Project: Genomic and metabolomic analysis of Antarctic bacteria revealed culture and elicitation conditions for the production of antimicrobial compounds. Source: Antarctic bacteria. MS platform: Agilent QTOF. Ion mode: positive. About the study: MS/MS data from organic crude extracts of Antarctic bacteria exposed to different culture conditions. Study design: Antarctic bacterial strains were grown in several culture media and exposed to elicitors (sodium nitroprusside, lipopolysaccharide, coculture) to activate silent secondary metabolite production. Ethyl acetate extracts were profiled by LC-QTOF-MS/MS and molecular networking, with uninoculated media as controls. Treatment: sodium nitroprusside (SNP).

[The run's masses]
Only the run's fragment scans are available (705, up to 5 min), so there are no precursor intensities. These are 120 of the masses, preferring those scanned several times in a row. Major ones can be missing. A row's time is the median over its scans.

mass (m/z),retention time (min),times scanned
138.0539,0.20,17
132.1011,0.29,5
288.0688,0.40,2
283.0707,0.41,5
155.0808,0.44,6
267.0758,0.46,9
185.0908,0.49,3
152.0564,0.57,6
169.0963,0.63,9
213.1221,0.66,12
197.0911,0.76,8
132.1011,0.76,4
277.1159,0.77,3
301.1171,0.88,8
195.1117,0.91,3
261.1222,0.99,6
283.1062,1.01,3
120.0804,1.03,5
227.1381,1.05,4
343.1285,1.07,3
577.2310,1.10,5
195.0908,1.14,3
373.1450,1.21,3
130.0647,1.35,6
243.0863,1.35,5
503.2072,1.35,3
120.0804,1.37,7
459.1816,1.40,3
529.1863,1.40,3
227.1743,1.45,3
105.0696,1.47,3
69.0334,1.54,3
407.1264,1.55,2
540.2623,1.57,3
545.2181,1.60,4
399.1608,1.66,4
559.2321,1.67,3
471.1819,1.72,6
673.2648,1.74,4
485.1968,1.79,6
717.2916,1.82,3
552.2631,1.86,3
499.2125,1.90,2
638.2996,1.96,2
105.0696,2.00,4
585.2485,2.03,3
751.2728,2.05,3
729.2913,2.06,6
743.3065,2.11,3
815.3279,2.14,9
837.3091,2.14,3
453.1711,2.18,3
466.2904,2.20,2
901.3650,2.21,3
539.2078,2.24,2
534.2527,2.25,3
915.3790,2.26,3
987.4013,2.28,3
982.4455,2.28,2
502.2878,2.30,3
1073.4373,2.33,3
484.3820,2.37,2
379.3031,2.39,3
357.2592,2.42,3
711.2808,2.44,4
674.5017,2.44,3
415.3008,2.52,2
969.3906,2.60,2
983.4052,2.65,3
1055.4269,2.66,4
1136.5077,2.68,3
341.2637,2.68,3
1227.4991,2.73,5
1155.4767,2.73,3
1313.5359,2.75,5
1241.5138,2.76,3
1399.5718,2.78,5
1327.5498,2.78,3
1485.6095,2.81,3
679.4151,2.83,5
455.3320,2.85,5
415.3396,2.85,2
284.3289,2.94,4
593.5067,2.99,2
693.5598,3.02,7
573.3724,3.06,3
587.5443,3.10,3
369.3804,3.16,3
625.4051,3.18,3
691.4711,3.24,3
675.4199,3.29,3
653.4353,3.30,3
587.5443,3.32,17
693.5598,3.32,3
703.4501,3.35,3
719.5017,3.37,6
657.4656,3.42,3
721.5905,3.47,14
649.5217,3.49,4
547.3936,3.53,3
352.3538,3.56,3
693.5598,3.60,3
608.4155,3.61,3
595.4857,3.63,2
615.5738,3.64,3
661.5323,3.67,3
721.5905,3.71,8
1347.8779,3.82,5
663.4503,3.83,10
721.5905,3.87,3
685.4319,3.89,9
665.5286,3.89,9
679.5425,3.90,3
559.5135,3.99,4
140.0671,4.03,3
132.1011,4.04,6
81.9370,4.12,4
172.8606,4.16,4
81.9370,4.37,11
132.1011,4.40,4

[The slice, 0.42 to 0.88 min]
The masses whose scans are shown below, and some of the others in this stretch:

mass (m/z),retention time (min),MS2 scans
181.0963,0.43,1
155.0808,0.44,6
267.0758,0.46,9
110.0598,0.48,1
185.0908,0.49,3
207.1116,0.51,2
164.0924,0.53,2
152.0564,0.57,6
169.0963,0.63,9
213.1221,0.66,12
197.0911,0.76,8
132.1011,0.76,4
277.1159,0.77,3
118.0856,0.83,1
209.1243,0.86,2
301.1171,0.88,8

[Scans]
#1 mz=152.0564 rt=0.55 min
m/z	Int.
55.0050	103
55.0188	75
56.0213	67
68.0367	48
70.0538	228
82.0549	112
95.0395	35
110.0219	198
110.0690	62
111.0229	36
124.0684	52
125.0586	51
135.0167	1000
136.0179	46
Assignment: Best ion formula, uncertain: C5H6N5O+. This scan alone may not settle the call.

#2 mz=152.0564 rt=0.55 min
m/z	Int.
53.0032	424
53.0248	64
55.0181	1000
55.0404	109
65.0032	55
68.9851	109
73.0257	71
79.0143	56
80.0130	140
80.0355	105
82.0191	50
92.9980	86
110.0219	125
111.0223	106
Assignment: Best ion formula, uncertain: C5H6N5O+. (p = 0.81)

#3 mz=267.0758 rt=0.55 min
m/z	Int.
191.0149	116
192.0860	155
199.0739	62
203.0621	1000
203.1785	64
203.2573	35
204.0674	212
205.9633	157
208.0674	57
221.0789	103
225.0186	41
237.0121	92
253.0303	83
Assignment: Best ion formula, uncertain: C10H16N2NaO3S+. This scan alone may not settle the call. (p = 0.69).
Candidates for C10H16N2O3S [M+Na]+, with the chance of each: Cyclo(L-Pro-OMet), C[S+]([O-])CCC1NC(=O)C2CCCN2C1=O: 0.26 | not listed: 0.74

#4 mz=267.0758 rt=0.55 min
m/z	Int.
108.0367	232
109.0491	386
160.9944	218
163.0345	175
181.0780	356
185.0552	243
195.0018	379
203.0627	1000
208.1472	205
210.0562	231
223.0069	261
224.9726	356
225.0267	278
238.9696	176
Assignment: Best ion formula, uncertain: C10H16N2NaO3S+. This scan alone may not settle the call. (p = 0.69).
Candidates for C10H16N2O3S [M+Na]+, with the chance of each: Cyclo(L-Pro-OMet), C[S+]([O-])CCC1NC(=O)C2CCCN2C1=O: 0.26 | not listed: 0.74

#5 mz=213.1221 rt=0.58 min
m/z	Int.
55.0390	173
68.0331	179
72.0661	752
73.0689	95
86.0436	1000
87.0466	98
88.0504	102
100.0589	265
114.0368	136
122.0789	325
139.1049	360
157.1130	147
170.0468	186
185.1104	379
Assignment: Composition C10H17N2O3+; not identified further. This scan alone may not settle the call. Much of the strong signal is not assigned to this ion.

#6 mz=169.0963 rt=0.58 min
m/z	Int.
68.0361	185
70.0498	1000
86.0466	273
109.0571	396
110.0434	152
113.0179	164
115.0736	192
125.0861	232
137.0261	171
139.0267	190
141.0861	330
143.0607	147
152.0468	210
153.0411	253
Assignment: Best ion formula, uncertain: C8H13N2O2+. This scan alone may not settle the call.

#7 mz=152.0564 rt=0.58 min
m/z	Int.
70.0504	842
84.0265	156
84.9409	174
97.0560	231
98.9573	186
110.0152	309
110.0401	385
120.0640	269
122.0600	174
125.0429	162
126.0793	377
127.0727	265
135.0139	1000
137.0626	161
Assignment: Best ion formula, uncertain: C5H6N5O+. This scan alone may not settle the call.

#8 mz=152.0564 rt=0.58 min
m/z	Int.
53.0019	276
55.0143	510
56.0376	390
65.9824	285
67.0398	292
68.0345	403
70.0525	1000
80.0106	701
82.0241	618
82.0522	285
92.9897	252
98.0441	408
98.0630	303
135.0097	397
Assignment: Best ion formula, uncertain: C5H6N5O+. (p = 0.61)

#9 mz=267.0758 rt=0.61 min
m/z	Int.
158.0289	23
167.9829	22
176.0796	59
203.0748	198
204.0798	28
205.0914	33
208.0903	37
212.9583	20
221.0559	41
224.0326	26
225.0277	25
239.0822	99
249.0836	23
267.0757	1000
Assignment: Best ion formula, uncertain: C10H16N2NaO3S+. This scan alone may not settle the call. (p = 0.69).
Candidates for C10H16N2O3S [M+Na]+, with the chance of each: Cyclo(L-Pro-OMet), C[S+]([O-])CCC1NC(=O)C2CCCN2C1=O: 0.26 | not listed: 0.74

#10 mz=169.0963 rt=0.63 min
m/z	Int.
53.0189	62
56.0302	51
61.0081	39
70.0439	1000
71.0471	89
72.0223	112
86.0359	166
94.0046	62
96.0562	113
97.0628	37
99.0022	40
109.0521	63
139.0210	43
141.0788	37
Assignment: Best ion formula, uncertain: C8H13N2O2+. This scan alone may not settle the call. Much of the strong signal is not assigned to this ion.

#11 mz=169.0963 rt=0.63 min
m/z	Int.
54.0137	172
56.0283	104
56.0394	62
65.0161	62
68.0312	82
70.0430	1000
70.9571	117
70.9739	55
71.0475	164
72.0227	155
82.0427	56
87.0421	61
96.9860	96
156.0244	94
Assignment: Best ion formula, uncertain: C8H13N2O2+. This scan alone may not settle the call. Much of the strong signal is not assigned to this ion.

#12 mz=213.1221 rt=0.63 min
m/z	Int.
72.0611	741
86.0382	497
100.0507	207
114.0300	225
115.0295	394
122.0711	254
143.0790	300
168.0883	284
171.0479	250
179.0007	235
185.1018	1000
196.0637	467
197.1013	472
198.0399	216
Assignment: Composition C10H17N2O3+; not identified further. This scan alone may not settle the call.

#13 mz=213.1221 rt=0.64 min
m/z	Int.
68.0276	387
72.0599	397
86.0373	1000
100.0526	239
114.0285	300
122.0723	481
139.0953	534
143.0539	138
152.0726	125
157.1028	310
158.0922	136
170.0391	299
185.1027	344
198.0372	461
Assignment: Composition C10H17N2O3+; not identified further. This scan alone may not settle the call. Much of the strong signal is not assigned to this ion.

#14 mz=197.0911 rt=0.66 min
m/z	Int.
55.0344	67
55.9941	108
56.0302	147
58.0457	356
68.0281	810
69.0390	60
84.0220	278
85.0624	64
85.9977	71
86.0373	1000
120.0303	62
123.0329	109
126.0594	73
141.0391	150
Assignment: Composition C9H13N2O3+; not identified further. This scan alone may not settle the call. Much of the strong signal is not assigned to this ion.

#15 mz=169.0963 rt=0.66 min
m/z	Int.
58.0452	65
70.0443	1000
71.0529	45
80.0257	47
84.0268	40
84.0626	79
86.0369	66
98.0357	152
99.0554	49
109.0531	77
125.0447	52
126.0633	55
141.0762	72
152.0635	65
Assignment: Best ion formula, uncertain: C8H13N2O2+. This scan alone may not settle the call.

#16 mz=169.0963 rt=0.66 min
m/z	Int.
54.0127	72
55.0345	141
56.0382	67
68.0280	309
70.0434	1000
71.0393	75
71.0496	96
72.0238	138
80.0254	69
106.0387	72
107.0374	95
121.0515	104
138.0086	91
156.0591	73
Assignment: Best ion formula, uncertain: C8H13N2O2+. This scan alone may not settle the call. Much of the strong signal is not assigned to this ion.

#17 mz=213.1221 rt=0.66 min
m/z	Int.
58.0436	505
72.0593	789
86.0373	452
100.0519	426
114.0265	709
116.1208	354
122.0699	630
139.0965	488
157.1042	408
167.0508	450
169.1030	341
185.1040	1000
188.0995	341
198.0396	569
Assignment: Composition C10H17N2O3+; not identified further. This scan alone may not settle the call.

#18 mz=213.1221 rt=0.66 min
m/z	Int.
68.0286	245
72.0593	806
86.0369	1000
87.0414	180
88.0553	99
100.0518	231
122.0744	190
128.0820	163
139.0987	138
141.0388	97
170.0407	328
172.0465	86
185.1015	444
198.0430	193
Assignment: Composition C10H17N2O3+; not identified further. This scan alone may not settle the call. Much of the strong signal is not assigned to this ion.

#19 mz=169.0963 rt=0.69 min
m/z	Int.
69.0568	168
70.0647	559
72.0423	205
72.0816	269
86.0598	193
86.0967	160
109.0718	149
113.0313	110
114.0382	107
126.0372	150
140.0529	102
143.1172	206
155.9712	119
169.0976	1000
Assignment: Fragment formulas: 86.0598 C4H8NO+, 72.0816 C4H10N+, 70.0647 C4H8N+. Likely formula C8H12N2O2 ([M+H]+, ion C8H13N2O2+).

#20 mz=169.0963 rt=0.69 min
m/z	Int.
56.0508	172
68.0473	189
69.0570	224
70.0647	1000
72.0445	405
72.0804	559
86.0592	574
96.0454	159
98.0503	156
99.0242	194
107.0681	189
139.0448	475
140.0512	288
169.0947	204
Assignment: Fragment formulas: 86.0592 C4H8NO+, 70.0647 C4H8N+. Likely formula C8H12N2O2 ([M+H]+, ion C8H13N2O2+). (p = 0.83).
Candidates for C8H12N2O2 [M+H]+, with the chance of each: Cyclo(-Ala-Pro), CC1N=C(O)C2CCCN2C1=O: 0.08 | 3-amino-1-prop-2-ynoxypiperidin-2-one, C#CCON1CCCC(N)C1=O: 0.06 | not listed: 0.86

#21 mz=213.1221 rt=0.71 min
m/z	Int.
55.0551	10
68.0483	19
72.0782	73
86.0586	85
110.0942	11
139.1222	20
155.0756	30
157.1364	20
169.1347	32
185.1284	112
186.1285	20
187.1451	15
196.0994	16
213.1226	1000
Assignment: Fragment formulas: 185.1284 C9H17N2O2+, 139.1222 C8H15N2+, 86.0586 C4H8NO+, 68.0483 C4H6N+. Best ion formula, uncertain: C10H17N2O3+. (p = 0.79).
Candidates for C10H16N2O3 [M+H]+, with the chance of each: staphyloamide B, CC(C)C1NC(=O)C2(O)CCCN2C1=O: 0.16 | CC(C)C1NC(=O)C2CC(O)CN2C1=O: 0.07 | CC(C)C1NC(=O)C2C(O)CCN2C1=O: 0.05 | not listed: 0.72

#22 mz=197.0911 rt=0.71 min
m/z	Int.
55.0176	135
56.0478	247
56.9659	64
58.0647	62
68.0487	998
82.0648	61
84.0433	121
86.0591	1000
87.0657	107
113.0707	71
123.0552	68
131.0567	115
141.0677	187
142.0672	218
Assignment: Assigned ions: 86.0591 C4H8NO+, 68.0487 C4H6N+, 56.0478 C3H6N+. Likely formula C9H12N2O3 ([M+H]+, ion C9H13N2O3+). (p = 0.88).
Candidates for C9H12N2O3 [M+H]+, with the chance of each: C=CCN1C(=O)N2CCCC2(O)C1=O: 0.04 | C=CCN1C(=O)C2CC(O)CN2C1=O (in silico): 0.03 | C=CC1NC(=O)C2CC(O)CN2C1=O (in silico): 0.03 | O=C1C2CC(O)CN2C(=O)N1C1CC1 (in silico): 0.03 | not listed: 0.87

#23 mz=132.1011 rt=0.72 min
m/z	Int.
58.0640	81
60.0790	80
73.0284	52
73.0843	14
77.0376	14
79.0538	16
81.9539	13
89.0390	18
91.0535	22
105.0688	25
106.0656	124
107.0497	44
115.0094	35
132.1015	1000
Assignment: Fragments: 60.0790 C3H10N+, 58.0640 C3H8N+. Likely formula C6H13NO2 ([M+H]+, ion C6H14NO2+).

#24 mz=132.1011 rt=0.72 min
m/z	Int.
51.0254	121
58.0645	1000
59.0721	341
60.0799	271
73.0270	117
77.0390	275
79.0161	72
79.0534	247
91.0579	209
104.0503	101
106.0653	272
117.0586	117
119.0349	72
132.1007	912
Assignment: Assigned product ions: 60.0799 C3H10N+, 58.0645 C3H8N+. Likely formula C6H13NO2 ([M+H]+, ion C6H14NO2+). (p = 0.83)

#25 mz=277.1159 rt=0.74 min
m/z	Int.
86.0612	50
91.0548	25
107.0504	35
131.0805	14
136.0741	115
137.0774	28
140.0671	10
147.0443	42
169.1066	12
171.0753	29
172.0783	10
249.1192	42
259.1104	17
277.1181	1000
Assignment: Peaks explained: 147.0443 C9H7O2+, 136.0741 C8H10NO+, 107.0504 C7H7O+, 86.0612 C4H8NO+. Tentatively cyclo(3-Hydroxy-Pro-Tyr), O=C1NC(Cc2ccc(O)cc2)C(=O)N2CC(O)CC12 or a related isomer (C14H16N2O4, [M+H]+). (p = 0.64)

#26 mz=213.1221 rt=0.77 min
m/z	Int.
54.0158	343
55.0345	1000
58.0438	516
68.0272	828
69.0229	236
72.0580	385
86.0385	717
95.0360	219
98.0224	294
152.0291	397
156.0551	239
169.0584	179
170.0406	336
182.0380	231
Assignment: Best ion formula, uncertain: C10H17N2O3+. This scan alone may not settle the call. Much of the strong signal is not assigned to this ion.

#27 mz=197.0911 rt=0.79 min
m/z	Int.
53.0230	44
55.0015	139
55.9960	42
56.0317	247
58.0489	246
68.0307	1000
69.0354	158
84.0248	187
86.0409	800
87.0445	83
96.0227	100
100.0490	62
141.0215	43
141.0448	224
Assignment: Best ion formula, uncertain: C9H13N2O3+. This scan alone may not settle the call. Much of the strong signal is not assigned to this ion.

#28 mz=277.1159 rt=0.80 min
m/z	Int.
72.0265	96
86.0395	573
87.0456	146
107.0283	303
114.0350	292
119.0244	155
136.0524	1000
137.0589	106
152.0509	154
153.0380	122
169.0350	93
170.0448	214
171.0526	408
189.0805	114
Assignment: Likely formula C14H16N2O4 ([M+H]+, ion C14H17N2O4+). This scan alone may not settle the call. (p = 0.76).
Candidates for C14H16N2O4 [M+H]+, with the chance of each: cyclo(3-Hydroxy-Pro-Tyr), O=C1NC(Cc2ccc(O)cc2)C(=O)N2CC(O)CC12: 0.15 | not listed: 0.85

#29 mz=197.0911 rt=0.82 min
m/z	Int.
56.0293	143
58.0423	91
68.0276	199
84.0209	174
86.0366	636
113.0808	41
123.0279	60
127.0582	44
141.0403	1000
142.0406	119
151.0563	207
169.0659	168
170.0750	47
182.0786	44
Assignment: Best ion formula, uncertain: C9H13N2O3+. This scan alone may not settle the call. (p = 0.81)

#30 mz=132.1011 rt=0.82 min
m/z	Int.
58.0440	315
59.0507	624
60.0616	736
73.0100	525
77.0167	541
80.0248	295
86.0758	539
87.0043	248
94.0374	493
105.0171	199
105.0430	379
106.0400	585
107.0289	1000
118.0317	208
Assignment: Best ion formula, uncertain: C6H14NO2+.

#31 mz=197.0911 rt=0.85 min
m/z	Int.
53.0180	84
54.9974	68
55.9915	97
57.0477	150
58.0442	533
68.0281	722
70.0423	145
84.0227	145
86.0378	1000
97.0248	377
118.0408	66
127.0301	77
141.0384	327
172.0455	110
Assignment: Best ion formula, uncertain: C9H13N2O3+. This scan alone may not settle the call. Much of the strong signal is not assigned to this ion.

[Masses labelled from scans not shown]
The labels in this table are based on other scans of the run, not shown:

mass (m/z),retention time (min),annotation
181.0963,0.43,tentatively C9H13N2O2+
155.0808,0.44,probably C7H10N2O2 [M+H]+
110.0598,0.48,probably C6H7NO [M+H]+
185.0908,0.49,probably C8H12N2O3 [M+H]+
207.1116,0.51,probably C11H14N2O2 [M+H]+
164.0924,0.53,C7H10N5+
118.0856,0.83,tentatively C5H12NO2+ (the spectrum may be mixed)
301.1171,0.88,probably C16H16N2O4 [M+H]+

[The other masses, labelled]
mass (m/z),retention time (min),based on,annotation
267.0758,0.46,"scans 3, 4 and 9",tentatively C10H16N2NaO3S+
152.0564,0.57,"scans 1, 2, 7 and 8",tentatively C5H6N5O+
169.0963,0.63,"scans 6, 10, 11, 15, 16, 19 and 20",probably C8H12N2O2 [M+H]+
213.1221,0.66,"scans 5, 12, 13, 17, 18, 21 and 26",probably C10H17N2O3+ (the spectrum may be mixed)
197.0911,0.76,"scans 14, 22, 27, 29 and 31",probably C9H12N2O3 [M+H]+
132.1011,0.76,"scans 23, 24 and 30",probably C6H13NO2 [M+H]+
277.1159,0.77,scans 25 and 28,"tentatively cyclo(3-Hydroxy-Pro-Tyr) or an isomer, C14H16N2O4 [M+H]+"
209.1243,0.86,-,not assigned